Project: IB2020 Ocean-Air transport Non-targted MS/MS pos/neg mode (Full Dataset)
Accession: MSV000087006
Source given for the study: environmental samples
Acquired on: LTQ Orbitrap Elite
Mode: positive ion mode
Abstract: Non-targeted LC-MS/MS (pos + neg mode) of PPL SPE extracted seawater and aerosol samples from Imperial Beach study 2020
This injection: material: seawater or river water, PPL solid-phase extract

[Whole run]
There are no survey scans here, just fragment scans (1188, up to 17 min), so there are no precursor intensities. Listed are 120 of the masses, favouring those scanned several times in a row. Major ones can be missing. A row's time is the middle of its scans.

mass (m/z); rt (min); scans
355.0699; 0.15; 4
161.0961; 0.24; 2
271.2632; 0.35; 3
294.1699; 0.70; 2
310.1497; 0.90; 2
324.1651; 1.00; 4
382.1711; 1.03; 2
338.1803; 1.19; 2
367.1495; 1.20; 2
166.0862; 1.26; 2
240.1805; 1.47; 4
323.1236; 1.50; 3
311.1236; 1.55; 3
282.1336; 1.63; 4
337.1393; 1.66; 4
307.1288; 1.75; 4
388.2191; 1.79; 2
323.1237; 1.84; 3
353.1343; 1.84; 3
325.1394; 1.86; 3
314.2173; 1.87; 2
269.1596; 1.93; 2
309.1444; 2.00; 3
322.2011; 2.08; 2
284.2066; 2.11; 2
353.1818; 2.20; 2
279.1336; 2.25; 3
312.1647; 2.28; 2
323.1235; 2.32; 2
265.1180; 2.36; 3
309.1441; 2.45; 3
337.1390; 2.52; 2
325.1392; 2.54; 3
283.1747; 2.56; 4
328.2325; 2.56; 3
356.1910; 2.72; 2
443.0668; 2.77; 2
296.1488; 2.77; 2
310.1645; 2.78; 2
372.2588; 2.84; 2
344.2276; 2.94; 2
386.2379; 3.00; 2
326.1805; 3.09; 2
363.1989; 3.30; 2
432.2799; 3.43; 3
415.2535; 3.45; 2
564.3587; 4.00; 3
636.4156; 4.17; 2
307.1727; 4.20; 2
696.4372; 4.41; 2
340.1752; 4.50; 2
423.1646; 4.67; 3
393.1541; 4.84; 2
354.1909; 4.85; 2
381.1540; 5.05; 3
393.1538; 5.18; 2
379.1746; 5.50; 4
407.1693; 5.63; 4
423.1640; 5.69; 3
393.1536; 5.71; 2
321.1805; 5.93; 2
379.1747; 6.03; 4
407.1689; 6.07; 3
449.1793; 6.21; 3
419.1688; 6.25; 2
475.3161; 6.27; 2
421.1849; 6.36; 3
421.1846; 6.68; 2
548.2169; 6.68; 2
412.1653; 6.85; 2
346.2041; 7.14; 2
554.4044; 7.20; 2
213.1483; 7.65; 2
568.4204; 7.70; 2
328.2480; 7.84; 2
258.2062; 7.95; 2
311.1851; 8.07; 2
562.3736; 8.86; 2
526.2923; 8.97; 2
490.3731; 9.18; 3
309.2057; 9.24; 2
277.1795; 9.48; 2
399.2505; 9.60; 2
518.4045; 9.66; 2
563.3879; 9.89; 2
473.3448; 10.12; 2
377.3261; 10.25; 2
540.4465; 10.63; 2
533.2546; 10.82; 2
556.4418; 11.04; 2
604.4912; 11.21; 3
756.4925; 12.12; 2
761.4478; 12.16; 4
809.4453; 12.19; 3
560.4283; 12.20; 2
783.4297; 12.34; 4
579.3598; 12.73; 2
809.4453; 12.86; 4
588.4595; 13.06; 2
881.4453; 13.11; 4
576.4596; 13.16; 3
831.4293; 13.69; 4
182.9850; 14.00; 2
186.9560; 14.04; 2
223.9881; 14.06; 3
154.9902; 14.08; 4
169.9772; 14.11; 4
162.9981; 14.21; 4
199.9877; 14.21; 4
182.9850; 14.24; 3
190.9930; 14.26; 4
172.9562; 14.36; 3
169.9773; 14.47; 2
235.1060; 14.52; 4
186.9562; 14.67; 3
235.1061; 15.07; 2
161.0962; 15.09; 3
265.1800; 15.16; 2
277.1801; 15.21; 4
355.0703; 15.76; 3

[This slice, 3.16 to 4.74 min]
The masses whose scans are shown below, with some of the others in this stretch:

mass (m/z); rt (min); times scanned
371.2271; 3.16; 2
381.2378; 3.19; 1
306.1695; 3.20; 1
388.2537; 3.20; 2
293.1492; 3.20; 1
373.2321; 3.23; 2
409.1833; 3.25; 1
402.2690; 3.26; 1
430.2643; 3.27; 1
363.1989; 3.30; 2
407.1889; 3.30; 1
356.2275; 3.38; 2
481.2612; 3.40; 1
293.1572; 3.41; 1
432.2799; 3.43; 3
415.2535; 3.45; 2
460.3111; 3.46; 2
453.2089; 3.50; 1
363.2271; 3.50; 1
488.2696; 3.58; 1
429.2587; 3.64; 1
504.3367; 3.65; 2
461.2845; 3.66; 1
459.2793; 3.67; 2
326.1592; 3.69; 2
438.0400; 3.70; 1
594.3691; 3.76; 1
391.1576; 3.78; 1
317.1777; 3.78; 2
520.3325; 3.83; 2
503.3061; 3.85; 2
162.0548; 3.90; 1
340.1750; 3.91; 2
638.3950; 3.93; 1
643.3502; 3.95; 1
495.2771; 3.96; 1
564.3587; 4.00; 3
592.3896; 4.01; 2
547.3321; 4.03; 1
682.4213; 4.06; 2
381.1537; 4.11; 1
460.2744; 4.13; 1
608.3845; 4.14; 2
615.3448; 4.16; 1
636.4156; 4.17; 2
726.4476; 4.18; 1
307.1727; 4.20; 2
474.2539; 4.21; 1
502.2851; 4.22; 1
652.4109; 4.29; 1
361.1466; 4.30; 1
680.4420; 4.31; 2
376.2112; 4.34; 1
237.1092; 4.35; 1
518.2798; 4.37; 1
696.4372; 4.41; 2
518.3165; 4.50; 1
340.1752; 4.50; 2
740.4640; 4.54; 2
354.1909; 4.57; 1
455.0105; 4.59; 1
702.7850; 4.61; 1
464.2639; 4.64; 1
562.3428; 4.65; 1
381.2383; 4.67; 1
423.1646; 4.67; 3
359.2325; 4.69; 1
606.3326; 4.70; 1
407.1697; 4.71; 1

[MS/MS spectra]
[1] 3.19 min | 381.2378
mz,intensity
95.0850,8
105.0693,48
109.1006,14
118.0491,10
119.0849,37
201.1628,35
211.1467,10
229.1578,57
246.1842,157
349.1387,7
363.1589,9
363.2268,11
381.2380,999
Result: Best formula C20H32N2O5 as [M+H]+; not identified further.
Assigned peaks: 95.0850 C7H11+ | 105.0693 C8H9+ | 109.1006 C8H13+ | 118.0491 C4H8NO3+ | 119.0849 C9H11+ | 201.1628 C15H21+ | 229.1578 C16H21O+ | 246.1842 C16H24NO+ | 363.2268 C20H31N2O4+ (H2O lost) | 381.2380 C20H33N2O5+ precursor

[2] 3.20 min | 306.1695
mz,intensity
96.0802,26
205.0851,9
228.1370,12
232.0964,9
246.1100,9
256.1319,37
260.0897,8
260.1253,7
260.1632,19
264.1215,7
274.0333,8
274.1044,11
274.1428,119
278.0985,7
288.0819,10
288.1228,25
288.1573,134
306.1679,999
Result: C17H24NO4+; most likely C17H23NO4 as [M+H]+. No structure assigned. (p = 0.92).
Ranked candidates for C17H23NO4 [M+H]+: 0.21 COC1CC=C2CCN3CCCC4(O)COC(=O)C=C4C23C1 | 0.06 COC1CC=C2CCN3CCCC4(CO)OC(=O)C=C4C23C1 | 0.04 CCC1=CC2CC3(OC(=O)C=C13)C1CCC(C(OC)OC)N21 | 0.03 COC(=O)CCC1CC2=CC(=O)OC23CC1N1CCCCC13 (in silico) | 0.66 other
Assigned peaks: 96.0802 C6H10N+ | 205.0851 C12H13O3+ | 228.1370 C15H18NO+ (C2H6O3 lost) | 232.0964 C13H14NO3+ (C4H10O lost) | 256.1319 C16H18NO2+ | 260.1632 C16H22NO2+ (CH2O2 lost) | 264.1215 C14H18NO4+ (C3H6 lost) | 274.1428 C16H20NO3+ (CH4O lost) | 288.1573 C17H22NO3+ (H2O lost) | 306.1679 C17H24NO4+ precursor

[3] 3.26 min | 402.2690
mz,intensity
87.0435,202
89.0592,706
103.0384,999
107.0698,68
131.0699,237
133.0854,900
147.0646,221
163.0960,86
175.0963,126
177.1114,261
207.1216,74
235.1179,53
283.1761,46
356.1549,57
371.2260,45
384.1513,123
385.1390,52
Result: [M+NH4]+ of C17H36O9; best candidate, uncertain: COCCOCCOCCOCCOCCOCCOCCOCCO. (p = 0.56).
Ranked candidates for C17H36O9 [M+NH4]+: 0.56 COCCOCCOCCOCCOCCOCCOCCOCCO | 0.44 other
Assigned peaks: 87.0435 C4H7O2+ | 89.0592 C4H9O2+ | 103.0384 C4H7O3+ | 107.0698 C4H11O3+ | 131.0699 C6H11O3+ | 133.0854 C6H13O3+ | 147.0646 C6H11O4+ | 163.0960 C7H15O4+ | 175.0963 C8H15O4+ | 177.1114 C8H17O4+ | 207.1216 C9H19O5+ | 371.2260 C16H35O9+ (CH5N lost)

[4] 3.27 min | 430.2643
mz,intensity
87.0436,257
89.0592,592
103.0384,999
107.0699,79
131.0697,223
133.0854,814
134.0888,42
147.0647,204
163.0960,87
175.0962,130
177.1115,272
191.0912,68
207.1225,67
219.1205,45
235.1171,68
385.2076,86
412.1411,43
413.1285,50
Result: C18H40NO10+; most likely C18H36O10 as [M+NH4]+. No structure assigned. (p = 0.93).
Ranked candidates for C18H36O10 [M+NH4]+: 0.35 CCOC(=O)COCCOCCOCCOCCOCCOCCOCCO | 0.13 COC(=O)CCOCCOCCOCCOCCOCCOCCOCCO | 0.52 other
Assigned peaks: 87.0436 C4H7O2+ | 89.0592 C4H9O2+ | 103.0384 C4H7O3+ | 107.0699 C4H11O3+ | 131.0697 C6H11O3+ | 133.0854 C6H13O3+ | 147.0647 C6H11O4+ | 163.0960 C7H15O4+ | 175.0962 C8H15O4+ | 177.1115 C8H17O4+ | 191.0912 C8H15O5+ | 207.1225 C9H19O5+ | 235.1171 C10H19O6+

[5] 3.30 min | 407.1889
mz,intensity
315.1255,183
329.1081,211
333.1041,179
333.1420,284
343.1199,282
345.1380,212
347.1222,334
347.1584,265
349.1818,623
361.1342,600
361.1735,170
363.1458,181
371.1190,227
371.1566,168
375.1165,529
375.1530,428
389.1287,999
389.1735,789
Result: Reads as metal adduct ion. (p = 0.64)

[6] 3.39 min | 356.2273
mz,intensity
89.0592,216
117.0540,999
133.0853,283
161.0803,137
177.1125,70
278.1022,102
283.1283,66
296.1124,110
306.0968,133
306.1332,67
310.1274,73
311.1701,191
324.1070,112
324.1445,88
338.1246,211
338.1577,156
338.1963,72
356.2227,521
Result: C15H34NO8+; most likely C15H30O8 as [M+NH4]+. No structure assigned. (p = 0.93).
Ranked candidates for C15H30O8 [M+NH4]+: 0.10 CCOCCOCCOCCOCCOCCOCC(=O)OC | 0.03 CCOC(=O)CCOCCOCCOCCOCCOCCO | 0.87 other
Assigned peaks: 89.0592 C4H9O2+ | 117.0540 C5H9O3+ | 133.0853 C6H13O3+ | 161.0803 C7H13O4+ | 356.2227 C15H34NO8+ precursor

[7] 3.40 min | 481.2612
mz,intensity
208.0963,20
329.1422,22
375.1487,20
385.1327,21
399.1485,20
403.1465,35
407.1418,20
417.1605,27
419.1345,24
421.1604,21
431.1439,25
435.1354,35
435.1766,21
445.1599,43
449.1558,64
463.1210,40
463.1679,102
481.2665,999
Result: Unknown.

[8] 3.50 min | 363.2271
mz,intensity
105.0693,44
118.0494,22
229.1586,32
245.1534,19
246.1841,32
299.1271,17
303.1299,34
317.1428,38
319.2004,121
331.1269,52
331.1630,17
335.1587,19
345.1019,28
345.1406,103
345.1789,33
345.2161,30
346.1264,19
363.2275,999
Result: Best ion formula, uncertain: C20H31N2O4+.

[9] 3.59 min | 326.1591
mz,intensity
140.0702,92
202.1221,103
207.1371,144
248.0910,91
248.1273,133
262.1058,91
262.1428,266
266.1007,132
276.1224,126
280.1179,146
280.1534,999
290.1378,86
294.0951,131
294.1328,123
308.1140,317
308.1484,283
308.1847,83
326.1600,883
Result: C16H24NO6+; most likely C16H23NO6 as [M+H]+. No structure assigned. (p = 0.93). Likely class: Carboxylic acids and derivatives.
Ranked candidates for C16H23NO6 [M+H]+: 0.09 COC(=O)CC1C(C(C)=CC=CC(C)C(=O)O)CNC1C(=O)O (in silico) | 0.06 CC(=CC=CC(C)(C)C(=O)O)C1CNC(C(=O)O)C1CC(=O)O | 0.03 COC(=O)C(C)C=CC=C(C)C1CNC(C(=O)O)C1CC(=O)O (in silico) | 0.82 other
Assigned peaks: 140.0702 C7H10NO2+ | 202.1221 C13H16NO+ | 207.1371 C13H19O2+ | 248.0910 C13H14NO4+ | 248.1273 C14H18NO3+ (C2H6O3 lost) | 262.1058 C14H16NO4+ | 262.1428 C15H20NO3+ (CH2O2 + H2O lost) | 266.1007 C13H16NO5+ (C3H8O lost) | 276.1224 C15H18NO4+ | 280.1534 C15H22NO4+ (CH2O2 lost) | 290.1378 C16H20NO4+ (2 H2O lost) | 294.1328 C15H20NO5+ (CH4O lost) | 308.1484 C16H22NO5+ (H2O lost) | 326.1600 C16H24NO6+ precursor

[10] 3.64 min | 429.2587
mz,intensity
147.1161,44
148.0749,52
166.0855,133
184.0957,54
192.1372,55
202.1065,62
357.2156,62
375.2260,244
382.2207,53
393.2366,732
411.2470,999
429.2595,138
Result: C21H37N2O7+; most likely C21H36N2O7 as [M+H]+. No structure assigned. (p = 0.95).
Assigned peaks: 147.1161 C11H15+ | 148.0749 C9H10NO+ | 166.0855 C9H12NO2+ | 184.0957 C9H14NO3+ | 192.1372 C12H18NO+ | 202.1065 C9H16NO4+ | 357.2156 C21H29N2O3+ | 375.2260 C21H31N2O4+ (3 H2O lost) | 382.2207 C20H32NO6+ (CH5NO lost) | 393.2366 C21H33N2O5+ (2 H2O lost) | 411.2470 C21H35N2O6+ (H2O lost) | 429.2595 C21H37N2O7+ precursor

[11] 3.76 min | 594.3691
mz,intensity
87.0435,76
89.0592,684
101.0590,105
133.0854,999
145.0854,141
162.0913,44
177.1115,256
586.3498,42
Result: C25H56NO14+; most likely C25H52O14 as [M+NH4]+. No structure assigned. (p = 0.97). Likely class: Glycerolipids.
Ranked candidates for C25H52O14 [M+NH4]+: 0.07 OCCOCCOCCOCCOCCOCCOCC(O)COCCOCCOCCOCCOCCO (in silico) | 0.05 OCCOCCOCCOCCOCCOCCOCCOCCOCCOCCOCCOCC(O)CO (in silico) | 0.04 COC(O)COCCOCCOCCOCCOCCOCCOCCOCCOCCOCCOCCO | 0.03 OCCOCCOCCOCCOCCOCCOCCOCC(O)COCCOCCOCCOCCO (in silico) | 0.81 other
Assigned peaks: 87.0435 C4H7O2+ | 89.0592 C4H9O2+ | 101.0590 C5H9O2+ | 133.0854 C6H13O3+ | 145.0854 C7H13O3+ | 162.0913 C10H12NO+ | 177.1115 C8H17O4+

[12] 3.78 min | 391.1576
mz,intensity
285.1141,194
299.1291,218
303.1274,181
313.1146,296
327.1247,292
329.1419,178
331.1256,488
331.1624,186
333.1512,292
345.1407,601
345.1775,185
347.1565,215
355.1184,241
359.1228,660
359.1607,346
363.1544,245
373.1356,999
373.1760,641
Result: Ion formula C15H28NaO10+; adduct and structure open. This scan alone may not settle the call.

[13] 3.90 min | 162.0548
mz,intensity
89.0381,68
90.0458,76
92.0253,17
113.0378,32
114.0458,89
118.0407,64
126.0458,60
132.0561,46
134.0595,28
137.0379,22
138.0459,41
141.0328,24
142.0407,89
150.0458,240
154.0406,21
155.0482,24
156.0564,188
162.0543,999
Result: Ion formula C9H8NO2+; adduct and structure open.

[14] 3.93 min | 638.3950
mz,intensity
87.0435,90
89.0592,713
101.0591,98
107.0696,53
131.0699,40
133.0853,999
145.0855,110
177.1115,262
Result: C27H60NO15+; most likely C27H56O15 as [M+NH4]+. No structure assigned. (p = 0.96). Likely class: Glycerolipids.
Ranked candidates for C27H56O15 [M+NH4]+: 0.11 OCCOCCOCCOCCOCCOCCOCCOCCOCCOCCOCCOCOCCOCCO | 0.10 OCCOCCOCCOCCOCCOCCOCC(O)COCCOCCOCCOCCOCCOCCO (in silico) | 0.79 other
Assigned peaks: 87.0435 C4H7O2+ | 89.0592 C4H9O2+ | 101.0591 C5H9O2+ | 107.0696 C4H11O3+ | 131.0699 C6H11O3+ | 133.0853 C6H13O3+ | 145.0855 C7H13O3+ | 177.1115 C8H17O4+

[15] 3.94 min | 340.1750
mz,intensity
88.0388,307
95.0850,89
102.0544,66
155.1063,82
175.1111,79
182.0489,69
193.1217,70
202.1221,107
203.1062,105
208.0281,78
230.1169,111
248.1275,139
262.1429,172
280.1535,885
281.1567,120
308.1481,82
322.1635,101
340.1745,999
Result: C17H26NO6+; most likely C17H25NO6 as [M+H]+. No structure assigned. (p = 0.78). Likely class: Carboxylic acids and derivatives.
Assigned peaks: 88.0388 C3H6NO2+ | 95.0850 C7H11+ | 102.0544 C4H8NO2+ | 155.1063 C9H15O2+ | 175.1111 C12H15O+ | 193.1217 C12H17O2+ | 202.1221 C13H16NO+ | 203.1062 C13H15O2+ | 230.1169 C14H16NO2+ | 248.1275 C14H18NO3+ (C3H8O3 lost) | 262.1429 C15H20NO3+ (C2H6O3 lost) | 280.1535 C15H22NO4+ (C2H4O2 lost) | 308.1481 C16H22NO5+ (CH4O lost) | 322.1635 C17H24NO5+ (H2O lost) | 340.1745 C17H26NO6+ precursor

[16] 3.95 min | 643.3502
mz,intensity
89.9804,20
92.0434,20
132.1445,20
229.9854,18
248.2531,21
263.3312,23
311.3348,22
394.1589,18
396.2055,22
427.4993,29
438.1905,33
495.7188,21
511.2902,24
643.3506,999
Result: Elutes with scan 14, and together they fit one molecule, C27H56O15, as [M+NH4]+ there and [M+Na]+ here. So this ion is probably C27H56NaO15+.

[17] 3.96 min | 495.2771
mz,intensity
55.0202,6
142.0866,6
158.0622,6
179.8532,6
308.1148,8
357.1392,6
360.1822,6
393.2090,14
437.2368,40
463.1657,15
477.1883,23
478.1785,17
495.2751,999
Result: Ion formula C21H44NaO11+; adduct and structure open. This ion alone may not settle the call.

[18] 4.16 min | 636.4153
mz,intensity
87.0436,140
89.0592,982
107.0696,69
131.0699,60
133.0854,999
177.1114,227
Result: C28H62NO14+; most likely C28H58O14 as [M+NH4]+. No structure assigned. (p = 0.93). Likely class: Organooxygen compounds.
Ranked candidates for C28H58O14 [M+NH4]+: 0.19 CCOCCOCCOCCOCCOCCOCCOCCOCCOCCOCCOCCOCCOCCO | 0.13 OCCOCCOCCOCCOCCOCCOCCCCOCCOCCOCCOCCOCCOCCO (in silico) | 0.68 other
Assigned peaks: 87.0436 C4H7O2+ | 89.0592 C4H9O2+ | 107.0696 C4H11O3+ | 131.0699 C6H11O3+ | 133.0854 C6H13O3+ | 177.1114 C8H17O4+

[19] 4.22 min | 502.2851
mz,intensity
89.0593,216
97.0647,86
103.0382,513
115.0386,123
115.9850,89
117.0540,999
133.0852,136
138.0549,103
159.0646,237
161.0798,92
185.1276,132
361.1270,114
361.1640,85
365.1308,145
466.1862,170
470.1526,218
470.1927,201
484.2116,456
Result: Best ion formula, uncertain: C21H44NO12+. (p = 0.60).
Assigned peaks: 89.0593 C4H9O2+ | 97.0647 C6H9O+ | 103.0382 C4H7O3+ | 115.0386 C5H7O3+ | 117.0540 C5H9O3+ | 133.0852 C6H13O3+ | 138.0549 C7H8NO2+ | 159.0646 C7H11O4+ | 161.0798 C7H13O4+

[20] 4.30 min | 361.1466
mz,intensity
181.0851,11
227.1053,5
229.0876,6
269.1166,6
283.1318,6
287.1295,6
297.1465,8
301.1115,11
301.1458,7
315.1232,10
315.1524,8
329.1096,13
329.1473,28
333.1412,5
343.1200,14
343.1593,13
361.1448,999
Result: Ion formula C14H26NaO9+; adduct and structure open. This ion alone may not settle the call.

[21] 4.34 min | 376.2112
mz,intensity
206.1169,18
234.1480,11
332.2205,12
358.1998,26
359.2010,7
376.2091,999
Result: C21H30NO5+; most likely C21H29NO5 as [M+H]+. No structure assigned. (p = 0.78).
Ranked candidates for C21H29NO5 [M+H]+: 0.46 CCC1C2C(CCCN3C(C4CCC(=O)O4)CCC23)OC12C=C(C)C(=O)O2 | 0.54 other
Assigned peaks: 206.1169 C12H16NO2+ | 234.1480 C14H20NO2+ | 332.2205 C20H30NO3+ (CO2 lost) | 358.1998 C21H28NO4+ (H2O lost) | 376.2091 C21H30NO5+ precursor

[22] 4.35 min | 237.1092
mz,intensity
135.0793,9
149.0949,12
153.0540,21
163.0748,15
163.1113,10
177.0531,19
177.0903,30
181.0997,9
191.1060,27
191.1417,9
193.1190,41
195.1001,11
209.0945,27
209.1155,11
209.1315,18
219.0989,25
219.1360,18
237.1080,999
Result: Best ion formula, uncertain: C11H18NaO4+.

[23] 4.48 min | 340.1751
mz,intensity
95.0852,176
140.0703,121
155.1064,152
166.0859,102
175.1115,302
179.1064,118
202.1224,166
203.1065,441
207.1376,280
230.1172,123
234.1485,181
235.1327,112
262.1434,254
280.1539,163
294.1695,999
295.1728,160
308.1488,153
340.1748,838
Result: C17H26NO6+; most likely C17H25NO6 as [M+H]+. No structure assigned. (p = 0.98). Likely class: Carboxylic acids and derivatives.
Assigned peaks: 95.0852 C7H11+ | 140.0703 C7H10NO2+ | 155.1064 C9H15O2+ | 166.0859 C9H12NO2+ | 175.1115 C12H15O+ | 179.1064 C11H15O2+ | 202.1224 C13H16NO+ | 203.1065 C13H15O2+ | 207.1376 C13H19O2+ | 230.1172 C14H16NO2+ | 234.1485 C14H20NO2+ | 235.1327 C14H19O3+ | 262.1434 C15H20NO3+ (C2H6O3 lost) | 280.1539 C15H22NO4+ (C2H4O2 lost) | 294.1695 C16H24NO4+ (CH2O2 lost) | 308.1488 C16H22NO5+ (CH4O lost) | 340.1748 C17H26NO6+ precursor

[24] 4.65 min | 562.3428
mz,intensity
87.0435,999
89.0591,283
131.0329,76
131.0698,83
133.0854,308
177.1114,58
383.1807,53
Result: C24H52NO13+; most likely C24H48O13 as [M+NH4]+. No structure assigned. (p = 0.97). Likely class: Organooxygen compounds.
Ranked candidates for C24H48O13 [M+NH4]+: 0.22 CC(=O)OCCOCCOCCOCCOCCOCCOCCOCCOCCOCCOCCO (in silico) | 0.78 other
Assigned peaks: 87.0435 C4H7O2+ | 89.0591 C4H9O2+ | 131.0329 C5H7O4+ | 131.0698 C6H11O3+ | 133.0854 C6H13O3+ | 177.1114 C8H17O4+

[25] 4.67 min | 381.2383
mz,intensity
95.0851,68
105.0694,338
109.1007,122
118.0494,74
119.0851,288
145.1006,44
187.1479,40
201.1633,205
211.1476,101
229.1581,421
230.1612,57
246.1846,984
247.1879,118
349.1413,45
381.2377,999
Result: Formula C20H32N2O5 ([M+H]+), rings plus double bonds: 6. No structure assigned.
Assigned peaks: 95.0851 C7H11+ | 105.0694 C8H9+ | 109.1007 C8H13+ | 118.0494 C4H8NO3+ | 119.0851 C9H11+ | 145.1006 C11H13+ | 187.1479 C14H19+ | 201.1633 C15H21+ | 229.1581 C16H21O+ | 246.1846 C16H24NO+ | 381.2377 C20H33N2O5+ precursor

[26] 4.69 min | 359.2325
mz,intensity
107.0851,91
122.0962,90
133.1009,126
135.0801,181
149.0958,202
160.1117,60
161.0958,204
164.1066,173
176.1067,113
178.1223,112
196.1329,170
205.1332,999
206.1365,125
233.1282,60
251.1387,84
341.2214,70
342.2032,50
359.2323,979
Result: Ion formula C21H31N2O3+; adduct and structure open. (p = 0.93).
Assigned peaks: 107.0851 C8H11+ | 122.0962 C8H12N+ | 133.1009 C10H13+ | 135.0801 C9H11O+ | 149.0958 C10H13O+ | 160.1117 C11H14N+ | 161.0958 C11H13O+ | 164.1066 C10H14NO+ | 176.1067 C11H14NO+ | 178.1223 C11H16NO+ | 196.1329 C11H18NO2+ | 205.1332 C12H17N2O+ | 233.1282 C13H17N2O2+ | 251.1387 C13H19N2O3+ | 341.2214 C21H29N2O2+ (H2O lost) | 359.2323 C21H31N2O3+ precursor

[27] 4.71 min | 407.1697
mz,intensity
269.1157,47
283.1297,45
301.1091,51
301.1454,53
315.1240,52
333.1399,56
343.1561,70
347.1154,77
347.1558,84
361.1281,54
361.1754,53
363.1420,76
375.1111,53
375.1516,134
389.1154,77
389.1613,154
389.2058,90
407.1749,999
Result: No confident match or formula.

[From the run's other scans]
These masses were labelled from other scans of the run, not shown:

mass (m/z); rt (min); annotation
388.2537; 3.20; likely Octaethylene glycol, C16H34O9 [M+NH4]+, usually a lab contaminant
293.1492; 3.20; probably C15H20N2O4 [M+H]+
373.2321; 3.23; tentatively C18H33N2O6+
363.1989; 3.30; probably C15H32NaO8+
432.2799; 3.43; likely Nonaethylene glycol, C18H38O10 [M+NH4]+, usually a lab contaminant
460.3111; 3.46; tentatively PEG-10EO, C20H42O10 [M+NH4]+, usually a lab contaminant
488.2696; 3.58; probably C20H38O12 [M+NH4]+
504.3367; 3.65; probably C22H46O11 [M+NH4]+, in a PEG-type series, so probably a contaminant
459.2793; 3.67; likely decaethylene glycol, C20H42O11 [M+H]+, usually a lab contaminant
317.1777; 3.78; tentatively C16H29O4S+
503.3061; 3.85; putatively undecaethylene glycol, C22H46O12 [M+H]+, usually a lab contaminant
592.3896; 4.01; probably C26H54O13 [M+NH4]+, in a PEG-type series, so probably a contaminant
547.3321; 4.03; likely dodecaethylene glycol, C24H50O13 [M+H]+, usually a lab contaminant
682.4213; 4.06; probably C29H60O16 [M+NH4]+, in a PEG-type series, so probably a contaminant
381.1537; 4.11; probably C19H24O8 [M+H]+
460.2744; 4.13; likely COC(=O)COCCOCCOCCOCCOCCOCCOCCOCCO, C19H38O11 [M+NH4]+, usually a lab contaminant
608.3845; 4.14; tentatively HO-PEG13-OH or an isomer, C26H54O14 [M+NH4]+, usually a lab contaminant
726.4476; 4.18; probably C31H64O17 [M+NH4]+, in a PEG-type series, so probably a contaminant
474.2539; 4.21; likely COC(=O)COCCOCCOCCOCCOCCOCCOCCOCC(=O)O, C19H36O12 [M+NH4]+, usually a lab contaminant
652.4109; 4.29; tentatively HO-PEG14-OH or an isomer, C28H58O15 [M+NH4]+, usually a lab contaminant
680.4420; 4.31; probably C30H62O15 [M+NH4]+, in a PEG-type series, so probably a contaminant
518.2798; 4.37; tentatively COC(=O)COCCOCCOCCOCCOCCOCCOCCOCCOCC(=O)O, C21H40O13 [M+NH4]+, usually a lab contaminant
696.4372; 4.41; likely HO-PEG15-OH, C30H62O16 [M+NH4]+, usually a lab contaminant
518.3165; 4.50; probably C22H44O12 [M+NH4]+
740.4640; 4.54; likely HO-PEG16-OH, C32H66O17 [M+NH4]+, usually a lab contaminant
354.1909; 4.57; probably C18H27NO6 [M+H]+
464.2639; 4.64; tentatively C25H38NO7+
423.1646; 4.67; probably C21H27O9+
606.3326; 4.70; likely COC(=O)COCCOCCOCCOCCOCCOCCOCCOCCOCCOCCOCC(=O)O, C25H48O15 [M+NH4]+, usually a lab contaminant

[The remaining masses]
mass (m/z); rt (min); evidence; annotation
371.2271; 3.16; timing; probably [M+H]+ of the molecule that gives 388.2537 (likely Octaethylene glycol), usually a lab contaminant
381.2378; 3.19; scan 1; probably C20H32N2O5 [M+H]+
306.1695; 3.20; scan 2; probably C17H23NO4 [M+H]+
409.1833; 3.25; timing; probably [M+K]+ of the molecule that gives 388.2537 (likely Octaethylene glycol), usually a lab contaminant
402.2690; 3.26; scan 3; tentatively COCCOCCOCCOCCOCCOCCOCCOCCO, C17H36O9 [M+NH4]+, usually a lab contaminant
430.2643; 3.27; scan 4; probably C18H36O10 [M+NH4]+, in a PEG-type series, so probably a contaminant
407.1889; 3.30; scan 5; probably a metal adduct ion
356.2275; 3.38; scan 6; probably C15H30O8 [M+NH4]+
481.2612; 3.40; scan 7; not assigned
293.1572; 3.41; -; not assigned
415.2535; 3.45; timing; probably [M+H]+ of the molecule that gives 432.2799 (likely Nonaethylene glycol), usually a lab contaminant
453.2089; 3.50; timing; probably [M+K]+ of the molecule that gives 432.2799 (likely Nonaethylene glycol), usually a lab contaminant
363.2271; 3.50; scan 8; tentatively C20H31N2O4+
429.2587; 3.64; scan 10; probably C21H36N2O7 [M+H]+
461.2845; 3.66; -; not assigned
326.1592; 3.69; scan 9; probably C16H23NO6 [M+H]+
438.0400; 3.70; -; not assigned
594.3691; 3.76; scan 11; probably C25H52O14 [M+NH4]+, in a PEG-type series, so probably a contaminant
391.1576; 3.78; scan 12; probably C15H28NaO10+
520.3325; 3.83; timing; probably [M+NH4]+ of the molecule that gives 503.3061 (putatively undecaethylene glycol), usually a lab contaminant
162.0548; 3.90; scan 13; probably C9H8NO2+
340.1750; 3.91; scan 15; probably C17H25NO6 [M+H]+
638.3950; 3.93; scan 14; probably C27H56O15 [M+NH4]+, in a PEG-type series, so probably a contaminant
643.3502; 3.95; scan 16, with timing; probably [M+Na]+ of the molecule that gives 638.3950 (C27H56O15), in a PEG-type series, so probably a contaminant
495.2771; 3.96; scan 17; probably C21H44NaO11+
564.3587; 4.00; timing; probably [M+NH4]+ of the molecule that gives 547.3321 (likely dodecaethylene glycol), usually a lab contaminant
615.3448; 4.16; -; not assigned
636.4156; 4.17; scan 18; probably C28H58O14 [M+NH4]+, in a PEG-type series, so probably a contaminant
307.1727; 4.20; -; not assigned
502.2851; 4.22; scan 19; tentatively C21H44NO12+
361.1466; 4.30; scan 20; probably C14H26NaO9+
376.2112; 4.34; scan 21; probably C21H29NO5 [M+H]+
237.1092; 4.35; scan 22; tentatively C11H18NaO4+
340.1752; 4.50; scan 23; probably C17H25NO6 [M+H]+
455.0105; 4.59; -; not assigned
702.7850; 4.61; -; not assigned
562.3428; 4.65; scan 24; probably C24H48O13 [M+NH4]+
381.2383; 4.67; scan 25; probably C20H32N2O5 [M+H]+
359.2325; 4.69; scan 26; C21H31N2O3+
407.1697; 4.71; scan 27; not assigned

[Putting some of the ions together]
- At 3.20 min, 3 masses probably come from one molecule, likely Octaethylene glycol (C16H34O9), usually a lab contaminant: 388.2537 [M+NH4]+, 371.2271 [M+H]+ and 409.1833 [M+K]+.
- At 3.43 min, 3 masses probably come from one molecule, likely Nonaethylene glycol (C18H38O10), usually a lab contaminant: 432.2799 [M+NH4]+, 415.2535 [M+H]+ and 453.2089 [M+K]+.
- At 3.85 min, 2 masses probably come from one molecule, putatively undecaethylene glycol (C22H46O12), usually a lab contaminant: 503.3061 [M+H]+ and 520.3325 [M+NH4]+.
- At 3.93 min, 2 masses probably come from one molecule, C27H56O15, in a PEG-type series, so probably a contaminant: 638.3950 [M+NH4]+ and 643.3502 [M+Na]+.
- At 4.03 min, 2 masses probably come from one molecule, likely dodecaethylene glycol (C24H50O13), usually a lab contaminant: 547.3321 [M+H]+ and 564.3587 [M+NH4]+.